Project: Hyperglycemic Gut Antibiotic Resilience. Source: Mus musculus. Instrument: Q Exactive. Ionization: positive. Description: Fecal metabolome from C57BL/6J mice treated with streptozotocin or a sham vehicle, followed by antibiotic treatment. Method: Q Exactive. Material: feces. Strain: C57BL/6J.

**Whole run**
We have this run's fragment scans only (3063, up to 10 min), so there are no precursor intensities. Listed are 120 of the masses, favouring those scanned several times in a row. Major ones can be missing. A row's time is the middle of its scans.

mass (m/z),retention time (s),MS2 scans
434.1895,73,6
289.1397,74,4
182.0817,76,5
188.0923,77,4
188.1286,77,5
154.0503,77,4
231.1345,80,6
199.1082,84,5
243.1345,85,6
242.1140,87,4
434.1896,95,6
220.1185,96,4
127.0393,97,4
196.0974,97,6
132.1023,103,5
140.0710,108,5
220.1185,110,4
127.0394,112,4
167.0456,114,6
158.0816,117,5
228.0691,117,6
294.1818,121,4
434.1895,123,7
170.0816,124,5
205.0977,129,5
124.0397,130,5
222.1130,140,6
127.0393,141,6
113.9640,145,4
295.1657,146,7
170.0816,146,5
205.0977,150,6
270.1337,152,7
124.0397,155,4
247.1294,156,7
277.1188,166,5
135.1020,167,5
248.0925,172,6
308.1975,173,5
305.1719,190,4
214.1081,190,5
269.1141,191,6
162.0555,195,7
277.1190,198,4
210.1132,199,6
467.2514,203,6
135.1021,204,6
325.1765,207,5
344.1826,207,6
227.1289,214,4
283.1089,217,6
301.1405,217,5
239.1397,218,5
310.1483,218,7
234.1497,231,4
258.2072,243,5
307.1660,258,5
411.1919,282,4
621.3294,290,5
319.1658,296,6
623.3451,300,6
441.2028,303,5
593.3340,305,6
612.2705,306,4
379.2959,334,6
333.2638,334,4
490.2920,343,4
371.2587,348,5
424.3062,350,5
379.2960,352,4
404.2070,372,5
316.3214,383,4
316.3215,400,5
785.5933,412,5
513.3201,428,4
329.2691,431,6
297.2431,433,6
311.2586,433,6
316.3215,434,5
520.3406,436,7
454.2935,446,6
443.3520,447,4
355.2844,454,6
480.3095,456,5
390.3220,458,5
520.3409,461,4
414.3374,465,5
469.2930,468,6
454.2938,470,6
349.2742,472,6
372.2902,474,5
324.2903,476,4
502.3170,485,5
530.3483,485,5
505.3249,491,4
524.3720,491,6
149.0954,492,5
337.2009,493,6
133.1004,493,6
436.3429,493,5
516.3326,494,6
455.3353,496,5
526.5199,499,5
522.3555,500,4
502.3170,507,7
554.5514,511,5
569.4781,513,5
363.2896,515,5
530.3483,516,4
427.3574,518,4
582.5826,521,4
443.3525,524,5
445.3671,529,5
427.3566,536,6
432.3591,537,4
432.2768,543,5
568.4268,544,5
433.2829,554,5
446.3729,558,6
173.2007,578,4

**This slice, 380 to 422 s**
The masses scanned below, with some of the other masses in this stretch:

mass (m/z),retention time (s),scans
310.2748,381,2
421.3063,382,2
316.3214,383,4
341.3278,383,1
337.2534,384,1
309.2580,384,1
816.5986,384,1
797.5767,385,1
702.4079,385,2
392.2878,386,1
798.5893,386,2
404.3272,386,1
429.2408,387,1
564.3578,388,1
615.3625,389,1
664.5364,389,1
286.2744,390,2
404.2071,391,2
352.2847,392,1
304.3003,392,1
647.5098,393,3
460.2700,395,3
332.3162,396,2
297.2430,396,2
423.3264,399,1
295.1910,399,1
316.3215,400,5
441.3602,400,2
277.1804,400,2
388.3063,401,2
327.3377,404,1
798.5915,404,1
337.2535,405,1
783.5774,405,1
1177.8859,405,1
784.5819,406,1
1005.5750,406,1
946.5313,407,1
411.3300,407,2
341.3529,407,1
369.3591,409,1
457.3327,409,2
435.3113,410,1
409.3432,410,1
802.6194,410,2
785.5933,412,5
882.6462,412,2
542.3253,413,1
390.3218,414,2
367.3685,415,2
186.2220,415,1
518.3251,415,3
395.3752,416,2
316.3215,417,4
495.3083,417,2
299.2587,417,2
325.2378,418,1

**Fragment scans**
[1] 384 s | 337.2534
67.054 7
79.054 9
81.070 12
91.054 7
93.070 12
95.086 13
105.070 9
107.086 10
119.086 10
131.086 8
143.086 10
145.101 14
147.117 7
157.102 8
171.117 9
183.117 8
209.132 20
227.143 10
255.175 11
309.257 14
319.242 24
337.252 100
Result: Ion formula C24H33O+; adduct and structure open. May be an in-source fragment.
Peak assignments:
67.054 C5H7+
79.054 C6H7+
81.070 C6H9+
91.054 C7H7+
93.070 C7H9+
95.086 C7H11+
105.070 C8H9+
107.086 C8H11+
119.086 C9H11+
131.086 C10H11+
143.086 C11H11+
145.101 C11H13+
147.117 C11H15+
157.102 C12H13+
171.117 C13H15+
183.117 C14H15+
209.132 C16H17+
227.143 C16H19O+
255.175 C18H23O+ (loss of C6H10)
309.257 C23H33+ (loss of CO)
319.242 C24H31+ (loss of H2O)
337.252 precursor

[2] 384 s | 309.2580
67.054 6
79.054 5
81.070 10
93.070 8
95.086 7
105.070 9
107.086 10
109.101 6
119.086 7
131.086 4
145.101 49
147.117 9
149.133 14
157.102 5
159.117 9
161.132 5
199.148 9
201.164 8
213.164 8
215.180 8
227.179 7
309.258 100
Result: Ion formula C23H33+; adduct and structure open. May be an in-source fragment.
Peak assignments:
67.054 C5H7+
79.054 C6H7+
81.070 C6H9+
93.070 C7H9+
95.086 C7H11+
105.070 C8H9+
107.086 C8H11+
109.101 C8H13+
119.086 C9H11+
131.086 C10H11+
145.101 C11H13+
147.117 C11H15+
149.133 C11H17+
157.102 C12H13+
159.117 C12H15+
161.132 C12H17+
199.148 C15H19+
201.164 C15H21+
213.164 C16H21+ (loss of C7H12)
215.180 C16H23+ (loss of C7H10)
227.179 C17H23+ (loss of C6H10)
309.258 precursor

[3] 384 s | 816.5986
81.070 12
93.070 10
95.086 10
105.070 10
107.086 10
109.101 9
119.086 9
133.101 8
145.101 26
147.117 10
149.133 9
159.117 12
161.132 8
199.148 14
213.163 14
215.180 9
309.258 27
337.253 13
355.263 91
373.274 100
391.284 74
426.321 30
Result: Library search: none. No confident formula. Small ions: 161.132 C12H17+, 159.117 C12H15+, 149.133 C11H17+, 147.117 C11H15+, 145.101 C11H13+, 133.101 C10H13+, 119.086 C9H11+, 109.101 C8H13+, 107.086 C8H11+, 105.070 C8H9+, 95.086 C7H11+, 93.070 C7H9+, 81.070 C6H9+.

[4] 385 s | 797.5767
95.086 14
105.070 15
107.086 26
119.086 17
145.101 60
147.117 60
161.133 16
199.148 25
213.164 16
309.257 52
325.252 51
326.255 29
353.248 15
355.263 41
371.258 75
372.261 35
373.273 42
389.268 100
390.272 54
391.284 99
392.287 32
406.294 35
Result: Best ion formula, uncertain: C48H78NO8+. What was isolated is the M+1 isotope of that ion.

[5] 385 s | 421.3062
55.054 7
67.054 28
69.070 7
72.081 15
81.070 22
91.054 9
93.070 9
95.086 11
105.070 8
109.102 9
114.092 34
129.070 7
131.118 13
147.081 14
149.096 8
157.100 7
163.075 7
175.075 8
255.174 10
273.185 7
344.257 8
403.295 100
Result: Ion C24H41N2O4+, likely [M+H]+ of C24H40N2O4; structure open.
Peak assignments:
55.054 C4H7+
67.054 C5H7+
69.070 C5H9+
72.081 C4H10N+
81.070 C6H9+
91.054 C7H7+
93.070 C7H9+
95.086 C7H11+
105.070 C8H9+
109.102 C8H13+
114.092 C6H12NO+
129.070 C10H9+
131.118 C6H15N2O+
147.081 C10H11O+
149.096 C10H13O+
163.075 C10H11O2+
175.075 C11H11O2+
273.185 C18H25O2+
344.257 C22H34NO2+ (loss of C2H7NO2)
403.295 C24H39N2O3+ (loss of H2O)

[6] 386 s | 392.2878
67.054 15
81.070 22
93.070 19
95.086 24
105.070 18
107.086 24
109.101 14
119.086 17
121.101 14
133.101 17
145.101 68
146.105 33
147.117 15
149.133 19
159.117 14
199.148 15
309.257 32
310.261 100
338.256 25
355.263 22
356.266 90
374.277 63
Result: Ion formula C24H39O4+; adduct and structure open. Class: Steroids and steroid derivatives. What was isolated is the M+1 isotope of that ion.

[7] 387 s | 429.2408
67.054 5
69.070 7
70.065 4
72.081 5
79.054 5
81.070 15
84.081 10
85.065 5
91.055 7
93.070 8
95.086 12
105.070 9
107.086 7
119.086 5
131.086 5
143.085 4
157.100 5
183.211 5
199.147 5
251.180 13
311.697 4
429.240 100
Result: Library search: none. No confident formula. Small ions: 143.085 C11H11+, 131.086 C10H11+, 119.086 C9H11+, 107.086 C8H11+, 105.070 C8H9+, 95.086 C7H11+, 93.070 C7H9+, 91.055 C7H7+, 84.081 C5H10N+, 81.070 C6H9+, 79.054 C6H7+, 72.081 C4H10N+, 70.065 C4H8N+, 69.070 C5H9+, 67.054 C5H7+. Commonly read as 91.055 (benzyl or tropylium), 84.081 (lysine or pipecolate immonium), 70.065 (proline immonium), though other structures fit.

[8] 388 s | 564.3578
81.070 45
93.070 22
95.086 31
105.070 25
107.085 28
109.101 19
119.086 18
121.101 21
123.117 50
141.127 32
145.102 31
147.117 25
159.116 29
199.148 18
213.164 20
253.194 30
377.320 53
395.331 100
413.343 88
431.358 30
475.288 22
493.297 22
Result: Ion C28H54NO8S+, likely [M+NH4]+ of C28H50O8S; structure open. Class: Steroids and steroid derivatives.
Peak assignments:
81.070 C6H9+
93.070 C7H9+
95.086 C7H11+
105.070 C8H9+
107.085 C8H11+
109.101 C8H13+
119.086 C9H11+
121.101 C9H13+
123.117 C9H15+
141.127 C9H17O+
145.102 C11H13+
147.117 C11H15+
159.116 C12H15+
199.148 C15H19+
213.164 C16H21+
253.194 C19H25+
475.288 C28H43O4S+
493.297 C28H45O5S+
Structure candidates for C28H50O8S [M+NH4]+, most likely first:
CC(CCC(C)(O)C(C)(C)OS(=O)(=O)O)C1CCC2C3C(O)CC4CC(O)CCC4(C)C3CC(O)C12C (in silico) (0.13)
not listed (0.87)

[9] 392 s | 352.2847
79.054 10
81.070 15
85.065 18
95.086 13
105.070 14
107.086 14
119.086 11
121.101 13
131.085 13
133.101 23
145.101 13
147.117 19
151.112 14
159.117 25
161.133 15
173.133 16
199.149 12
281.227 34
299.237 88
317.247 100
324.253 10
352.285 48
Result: Ion formula C21H38NO3+; adduct and structure open. Class: Steroids and steroid derivatives.
Peak assignments:
79.054 C6H7+
81.070 C6H9+
85.065 C5H9O+
95.086 C7H11+
105.070 C8H9+
107.086 C8H11+
119.086 C9H11+
121.101 C9H13+
131.085 C10H11+
133.101 C10H13+
145.101 C11H13+
147.117 C11H15+
151.112 C10H15O+
159.117 C12H15+
161.133 C12H17+
173.133 C13H17+
281.227 C21H29+
299.237 C21H31O+ (loss of 2 H2O + NH3)
317.247 C21H33O2+ (loss of H2O + NH3)
324.253 C19H34NO3+ (loss of C2H4)
352.285 precursor

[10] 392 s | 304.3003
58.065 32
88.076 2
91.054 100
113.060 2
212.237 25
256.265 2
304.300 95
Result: Ion formula C21H38N+; adduct and structure open. Class: Benzene and substituted derivatives.
Peak assignments:
58.065 C3H8N+
91.054 C7H7+
212.237 C14H30N+ (loss of C7H8)
304.300 precursor

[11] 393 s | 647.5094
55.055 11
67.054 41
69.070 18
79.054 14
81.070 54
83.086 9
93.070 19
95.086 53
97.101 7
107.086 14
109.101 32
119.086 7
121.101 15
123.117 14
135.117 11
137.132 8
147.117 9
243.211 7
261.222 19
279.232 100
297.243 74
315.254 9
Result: Ion formula C36H71O9+; adduct and structure open. Another ion of the same compound would help confirm this.
Peak assignments:
55.055 C4H7+
67.054 C5H7+
69.070 C5H9+
79.054 C6H7+
81.070 C6H9+
83.086 C6H11+
93.070 C7H9+
95.086 C7H11+
97.101 C7H13+
107.086 C8H11+
109.101 C8H13+
119.086 C9H11+
121.101 C9H13+
123.117 C9H15+
135.117 C10H15+
137.132 C10H17+
147.117 C11H15+
243.211 C18H27+
261.222 C18H29O+
279.232 C18H31O2+
297.243 C18H33O3+
315.254 C18H35O4+

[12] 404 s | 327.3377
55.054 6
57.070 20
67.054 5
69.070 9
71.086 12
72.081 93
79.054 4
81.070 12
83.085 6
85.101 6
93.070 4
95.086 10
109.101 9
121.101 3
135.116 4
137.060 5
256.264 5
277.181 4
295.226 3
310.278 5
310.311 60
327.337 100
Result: [M+H]+, C20H42N2O, CCCCCCCCCCCCCCCC(=O)NCCCCN, palmitoylputrescine [level 2] Branching and double-bond position are not determined by this spectrum. Compound class: Lipids and lipid-like molecules / Fatty Acyls.
Peak assignments:
55.054 C4H7+
57.070 C4H9+
67.054 C5H7+
69.070 C5H9+
71.086 C5H11+
72.081 C4H10N+
81.070 C6H9+
83.085 C6H11+
85.101 C6H13+
95.086 C7H11+
109.101 C8H13+
256.264 C16H34NO+ (loss of C4H9N)
310.311 C20H40NO+ (loss of NH3)
327.337 precursor

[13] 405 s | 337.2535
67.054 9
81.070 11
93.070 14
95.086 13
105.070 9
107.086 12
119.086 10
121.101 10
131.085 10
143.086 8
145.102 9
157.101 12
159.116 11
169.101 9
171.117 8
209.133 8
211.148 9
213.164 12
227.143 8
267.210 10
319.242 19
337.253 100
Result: Ion formula C24H33O+; adduct and structure open. May be an in-source fragment.
Peak assignments:
67.054 C5H7+
81.070 C6H9+
93.070 C7H9+
95.086 C7H11+
105.070 C8H9+
107.086 C8H11+
119.086 C9H11+
121.101 C9H13+
131.085 C10H11+
143.086 C11H11+
145.102 C11H13+
157.101 C12H13+
159.116 C12H15+
169.101 C13H13+
171.117 C13H15+
209.133 C16H17+
211.148 C16H19+
213.164 C16H21+
227.143 C16H19O+
267.210 C20H27+ (loss of C4H6O)
319.242 C24H31+ (loss of H2O)
337.253 precursor

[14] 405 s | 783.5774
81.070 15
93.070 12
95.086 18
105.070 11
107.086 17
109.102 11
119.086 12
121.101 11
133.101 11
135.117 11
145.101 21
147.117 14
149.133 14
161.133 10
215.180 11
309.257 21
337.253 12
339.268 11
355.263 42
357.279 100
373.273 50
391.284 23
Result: Best ion formula, uncertain: C48H79O8+.
Peak assignments:
81.070 C6H9+
93.070 C7H9+
95.086 C7H11+
105.070 C8H9+
107.086 C8H11+
109.102 C8H13+
119.086 C9H11+
121.101 C9H13+
133.101 C10H13+
135.117 C10H15+
145.101 C11H13+
147.117 C11H15+
149.133 C11H17+
161.133 C12H17+
215.180 C16H23+
309.257 C23H33+
337.253 C24H33O+
339.268 C24H35O+
355.263 C24H35O2+
357.279 C24H37O2+
373.273 C24H37O3+
391.284 C24H39O4+
Structure candidates for C48H78O8 [M+H]+, most likely first:
CC(CCC(=O)OC1CCC2(C)C(C1)CC(O)C1C2CC(O)C2(C)C(C(C)CCC(=O)O)CCC12)C1CCC2C3CCC4CC(O)CCC4(C)C3CC(O)C12C (0.29)
CC(CCC(=O)O)C1CCC2C3C(O)CC4CC(OC(=O)CCC(C)C5CCC6C7C(O)CC8CC(O)CCC8(C)C7CC(O)C56C)CCC4(C)C3CCC12C (0.14)
CC(CCC(=O)OC1CCC2(C)C(C1)CC(O)C1C2CC(O)C2(C)C(C(C)CCC(=O)O)CCC12)C1CCC2C3C(O)CC4CC(O)CCC4(C)C3CCC12C (0.04)
not listed (0.53)

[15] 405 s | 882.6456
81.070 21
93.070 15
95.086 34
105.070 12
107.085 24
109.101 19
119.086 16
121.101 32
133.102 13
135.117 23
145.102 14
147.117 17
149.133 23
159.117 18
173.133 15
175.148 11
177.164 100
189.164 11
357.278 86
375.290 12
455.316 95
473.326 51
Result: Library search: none. No confident formula. Small ions: 173.133 C13H17+, 159.117 C12H15+, 149.133 C11H17+, 147.117 C11H15+, 145.102 C11H13+, 135.117 C10H15+, 133.102 C10H13+, 121.101 C9H13+, 119.086 C9H11+, 109.101 C8H13+, 107.085 C8H11+, 105.070 C8H9+, 95.086 C7H11+, 93.070 C7H9+, 81.070 C6H9+.

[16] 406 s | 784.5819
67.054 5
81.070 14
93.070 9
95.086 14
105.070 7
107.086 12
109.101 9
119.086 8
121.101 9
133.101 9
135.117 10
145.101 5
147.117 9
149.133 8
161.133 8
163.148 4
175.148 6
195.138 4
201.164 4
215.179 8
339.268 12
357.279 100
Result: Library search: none. No confident formula. Small ions: 161.133 C12H17+, 149.133 C11H17+, 147.117 C11H15+, 145.101 C11H13+, 135.117 C10H15+, 133.101 C10H13+, 121.101 C9H13+, 119.086 C9H11+, 109.101 C8H13+, 107.086 C8H11+, 105.070 C8H9+, 95.086 C7H11+, 93.070 C7H9+, 81.070 C6H9+, 67.054 C5H7+.

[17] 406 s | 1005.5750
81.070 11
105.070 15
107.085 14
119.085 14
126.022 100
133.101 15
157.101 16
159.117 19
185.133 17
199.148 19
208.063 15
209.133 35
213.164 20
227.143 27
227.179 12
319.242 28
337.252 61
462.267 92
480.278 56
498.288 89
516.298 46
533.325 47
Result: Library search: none. No confident formula. Small ions: 159.117 C12H15+, 157.101 C12H13+, 133.101 C10H13+, 119.085 C9H11+, 107.085 C8H11+, 105.070 C8H9+, 81.070 C6H9+.

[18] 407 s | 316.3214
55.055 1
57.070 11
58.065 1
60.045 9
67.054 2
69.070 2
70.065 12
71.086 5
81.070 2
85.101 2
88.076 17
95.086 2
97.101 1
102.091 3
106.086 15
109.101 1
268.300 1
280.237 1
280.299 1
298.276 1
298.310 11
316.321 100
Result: Level 3: related to the [M+H]+ ion of Lauryldiethanolamine, CCCCCCCCCCCCN(CCO)CCO, with +C3H6 (+42.0470 Da). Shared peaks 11, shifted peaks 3. So [M+H]+ of C19H41NO2. Probably C3H6 more (longer chain); the site is not known. The link is tentative.
Peak assignments:
55.055 C4H7+
57.070 C4H9+
58.065 C3H8N+
60.045 C2H6NO+
69.070 C5H9+
70.065 C4H8N+
71.086 C5H11+
85.101 C6H13+
88.076 C4H10NO+
97.101 C7H13+
102.091 C5H12NO+
106.086 C4H12NO2+
298.310 C19H40NO+ (loss of H2O)
316.321 precursor

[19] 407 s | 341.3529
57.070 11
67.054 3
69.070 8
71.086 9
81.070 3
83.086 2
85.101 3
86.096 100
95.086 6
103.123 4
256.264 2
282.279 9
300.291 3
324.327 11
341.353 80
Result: Ion C21H45N2O+, likely [M+H]+ of C21H44N2O; structure open. Class: Fatty Acyls.
Peak assignments:
57.070 C4H9+
69.070 C5H9+
71.086 C5H11+
86.096 C5H12N+
95.086 C7H11+
103.123 C5H15N2+
282.279 C18H36NO+ (loss of C3H9N)
324.327 C21H42NO+ (loss of NH3)
341.353 precursor
Structure candidates for C21H44N2O [M+H]+, most likely first:
N-(5-aminopentyl)hexadecanamide, CCCCCCCCCCCCCCCC(=O)NCCCCCN (in silico) (0.11)
not listed (0.89)

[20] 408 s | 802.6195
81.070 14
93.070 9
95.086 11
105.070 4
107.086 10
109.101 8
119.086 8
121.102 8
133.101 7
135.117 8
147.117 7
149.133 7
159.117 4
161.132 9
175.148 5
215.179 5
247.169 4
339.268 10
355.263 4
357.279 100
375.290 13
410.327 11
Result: Ion formula C48H84NO8+; adduct and structure open. Another ion of the same compound would help confirm this.
Peak assignments:
81.070 C6H9+
93.070 C7H9+
95.086 C7H11+
105.070 C8H9+
107.086 C8H11+
109.101 C8H13+
119.086 C9H11+
121.102 C9H13+
133.101 C10H13+
135.117 C10H15+
147.117 C11H15+
149.133 C11H17+
159.117 C12H15+
161.132 C12H17+
175.148 C13H19+
215.179 C16H23+
247.169 C16H23O2+
339.268 C24H35O+
355.263 C24H35O2+
357.279 C24H37O2+
375.290 C24H39O3+
410.327 C24H44NO4+

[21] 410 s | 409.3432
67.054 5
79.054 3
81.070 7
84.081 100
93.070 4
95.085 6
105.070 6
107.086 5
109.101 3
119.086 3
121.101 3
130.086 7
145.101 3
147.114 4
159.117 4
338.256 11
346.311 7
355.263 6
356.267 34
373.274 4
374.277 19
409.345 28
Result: Ion C24H45N2O3+, likely [M+H]+ of C24H44N2O3; structure open. Class: Carboxylic acids and derivatives.
Peak assignments:
67.054 C5H7+
81.070 C6H9+
84.081 C5H10N+
93.070 C7H9+
95.085 C7H11+
105.070 C8H9+
107.086 C8H11+
130.086 C6H12NO2+
147.114 C6H15N2O2+
338.256 C19H34N2O3+•
346.311 C23H40NO+ (loss of CH5NO2)
409.345 precursor

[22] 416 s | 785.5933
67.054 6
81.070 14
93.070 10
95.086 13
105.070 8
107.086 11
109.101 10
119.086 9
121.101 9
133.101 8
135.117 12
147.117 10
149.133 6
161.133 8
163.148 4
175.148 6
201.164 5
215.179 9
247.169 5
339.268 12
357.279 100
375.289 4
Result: Ion formula C48H81O8+; adduct and structure open. Class: Steroids and steroid derivatives.
Peak assignments:
67.054 C5H7+
81.070 C6H9+
93.070 C7H9+
95.086 C7H11+
105.070 C8H9+
107.086 C8H11+
109.101 C8H13+
119.086 C9H11+
121.101 C9H13+
133.101 C10H13+
135.117 C10H15+
147.117 C11H15+
149.133 C11H17+
161.133 C12H17+
163.148 C12H19+
175.148 C13H19+
201.164 C15H21+
215.179 C16H23+
247.169 C16H23O2+
339.268 C24H35O+
357.279 C24H37O2+
375.289 C24H39O3+

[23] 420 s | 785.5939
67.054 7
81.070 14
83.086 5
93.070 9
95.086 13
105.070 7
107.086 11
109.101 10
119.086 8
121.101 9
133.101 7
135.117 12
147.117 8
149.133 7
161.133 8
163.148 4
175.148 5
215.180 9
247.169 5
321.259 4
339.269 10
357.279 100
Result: Ion formula C48H81O8+; adduct and structure open. Class: Steroids and steroid derivatives.
Peak assignments:
67.054 C5H7+
81.070 C6H9+
83.086 C6H11+
93.070 C7H9+
95.086 C7H11+
105.070 C8H9+
107.086 C8H11+
109.101 C8H13+
119.086 C9H11+
121.101 C9H13+
133.101 C10H13+
135.117 C10H15+
147.117 C11H15+
149.133 C11H17+
161.133 C12H17+
175.148 C13H19+
215.180 C16H23+
247.169 C16H23O2+
321.259 C24H33+
339.269 C24H35O+
357.279 C24H37O2+

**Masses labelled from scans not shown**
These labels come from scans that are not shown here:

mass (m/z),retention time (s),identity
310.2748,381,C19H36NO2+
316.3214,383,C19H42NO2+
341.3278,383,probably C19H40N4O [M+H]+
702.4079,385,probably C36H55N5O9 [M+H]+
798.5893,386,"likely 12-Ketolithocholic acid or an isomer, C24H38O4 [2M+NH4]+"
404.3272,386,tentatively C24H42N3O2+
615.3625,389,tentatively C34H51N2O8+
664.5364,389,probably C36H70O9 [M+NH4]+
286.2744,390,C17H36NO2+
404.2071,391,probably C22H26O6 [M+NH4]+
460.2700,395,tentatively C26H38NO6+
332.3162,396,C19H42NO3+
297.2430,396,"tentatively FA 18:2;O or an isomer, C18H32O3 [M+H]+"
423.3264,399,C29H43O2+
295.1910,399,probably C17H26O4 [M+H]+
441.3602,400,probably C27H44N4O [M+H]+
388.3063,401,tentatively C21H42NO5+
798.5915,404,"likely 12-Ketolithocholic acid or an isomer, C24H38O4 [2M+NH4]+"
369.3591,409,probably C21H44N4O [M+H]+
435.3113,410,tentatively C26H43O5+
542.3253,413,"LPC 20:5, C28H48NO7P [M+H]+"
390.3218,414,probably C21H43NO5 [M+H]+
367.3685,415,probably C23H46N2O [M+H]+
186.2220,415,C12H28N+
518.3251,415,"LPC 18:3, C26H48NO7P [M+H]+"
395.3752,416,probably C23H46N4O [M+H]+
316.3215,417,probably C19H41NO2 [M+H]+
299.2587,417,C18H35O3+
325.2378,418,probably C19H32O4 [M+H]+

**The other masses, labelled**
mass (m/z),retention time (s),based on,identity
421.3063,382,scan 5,probably C24H40N2O4 [M+H]+
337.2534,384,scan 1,C24H33O+
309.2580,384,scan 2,C23H33+
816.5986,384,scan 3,unknown
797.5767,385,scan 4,perhaps an isotope peak of C48H78NO8+
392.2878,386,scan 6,perhaps an isotope peak of C24H39O4+
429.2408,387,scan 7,unknown
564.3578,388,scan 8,probably C28H50O8S [M+NH4]+
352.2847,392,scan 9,C21H38NO3+
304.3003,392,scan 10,C21H38N+
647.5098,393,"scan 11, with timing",probably [M+H]+ of the molecule that gives 664.5364 (C36H70O9)
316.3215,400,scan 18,probably C19H41NO2 [M+H]+
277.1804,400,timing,probably [M+H-H2O]+ of the molecule that gives 295.1910 (C17H26O4)
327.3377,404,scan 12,"putatively palmitoylputrescine or an isomer, C20H42N2O [M+H]+"
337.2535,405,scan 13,C24H33O+
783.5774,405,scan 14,tentatively C48H79O8+
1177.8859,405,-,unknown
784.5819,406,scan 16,unknown
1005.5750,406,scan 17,unknown
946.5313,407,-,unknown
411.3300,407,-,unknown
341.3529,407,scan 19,probably C21H44N2O [M+H]+
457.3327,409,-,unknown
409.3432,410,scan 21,probably C24H44N2O3 [M+H]+
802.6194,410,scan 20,probably C48H84NO8+
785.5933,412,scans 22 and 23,C48H81O8+
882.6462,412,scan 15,unknown
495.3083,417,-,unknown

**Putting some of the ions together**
- At 389 s, 2 masses probably come from one molecule, C36H70O9: 664.5364 [M+NH4]+ and 647.5098 [M+H]+.
- At 399 s, 2 masses probably come from one molecule, C17H26O4: 295.1910 [M+H]+ and 277.1804 [M+H-H2O]+.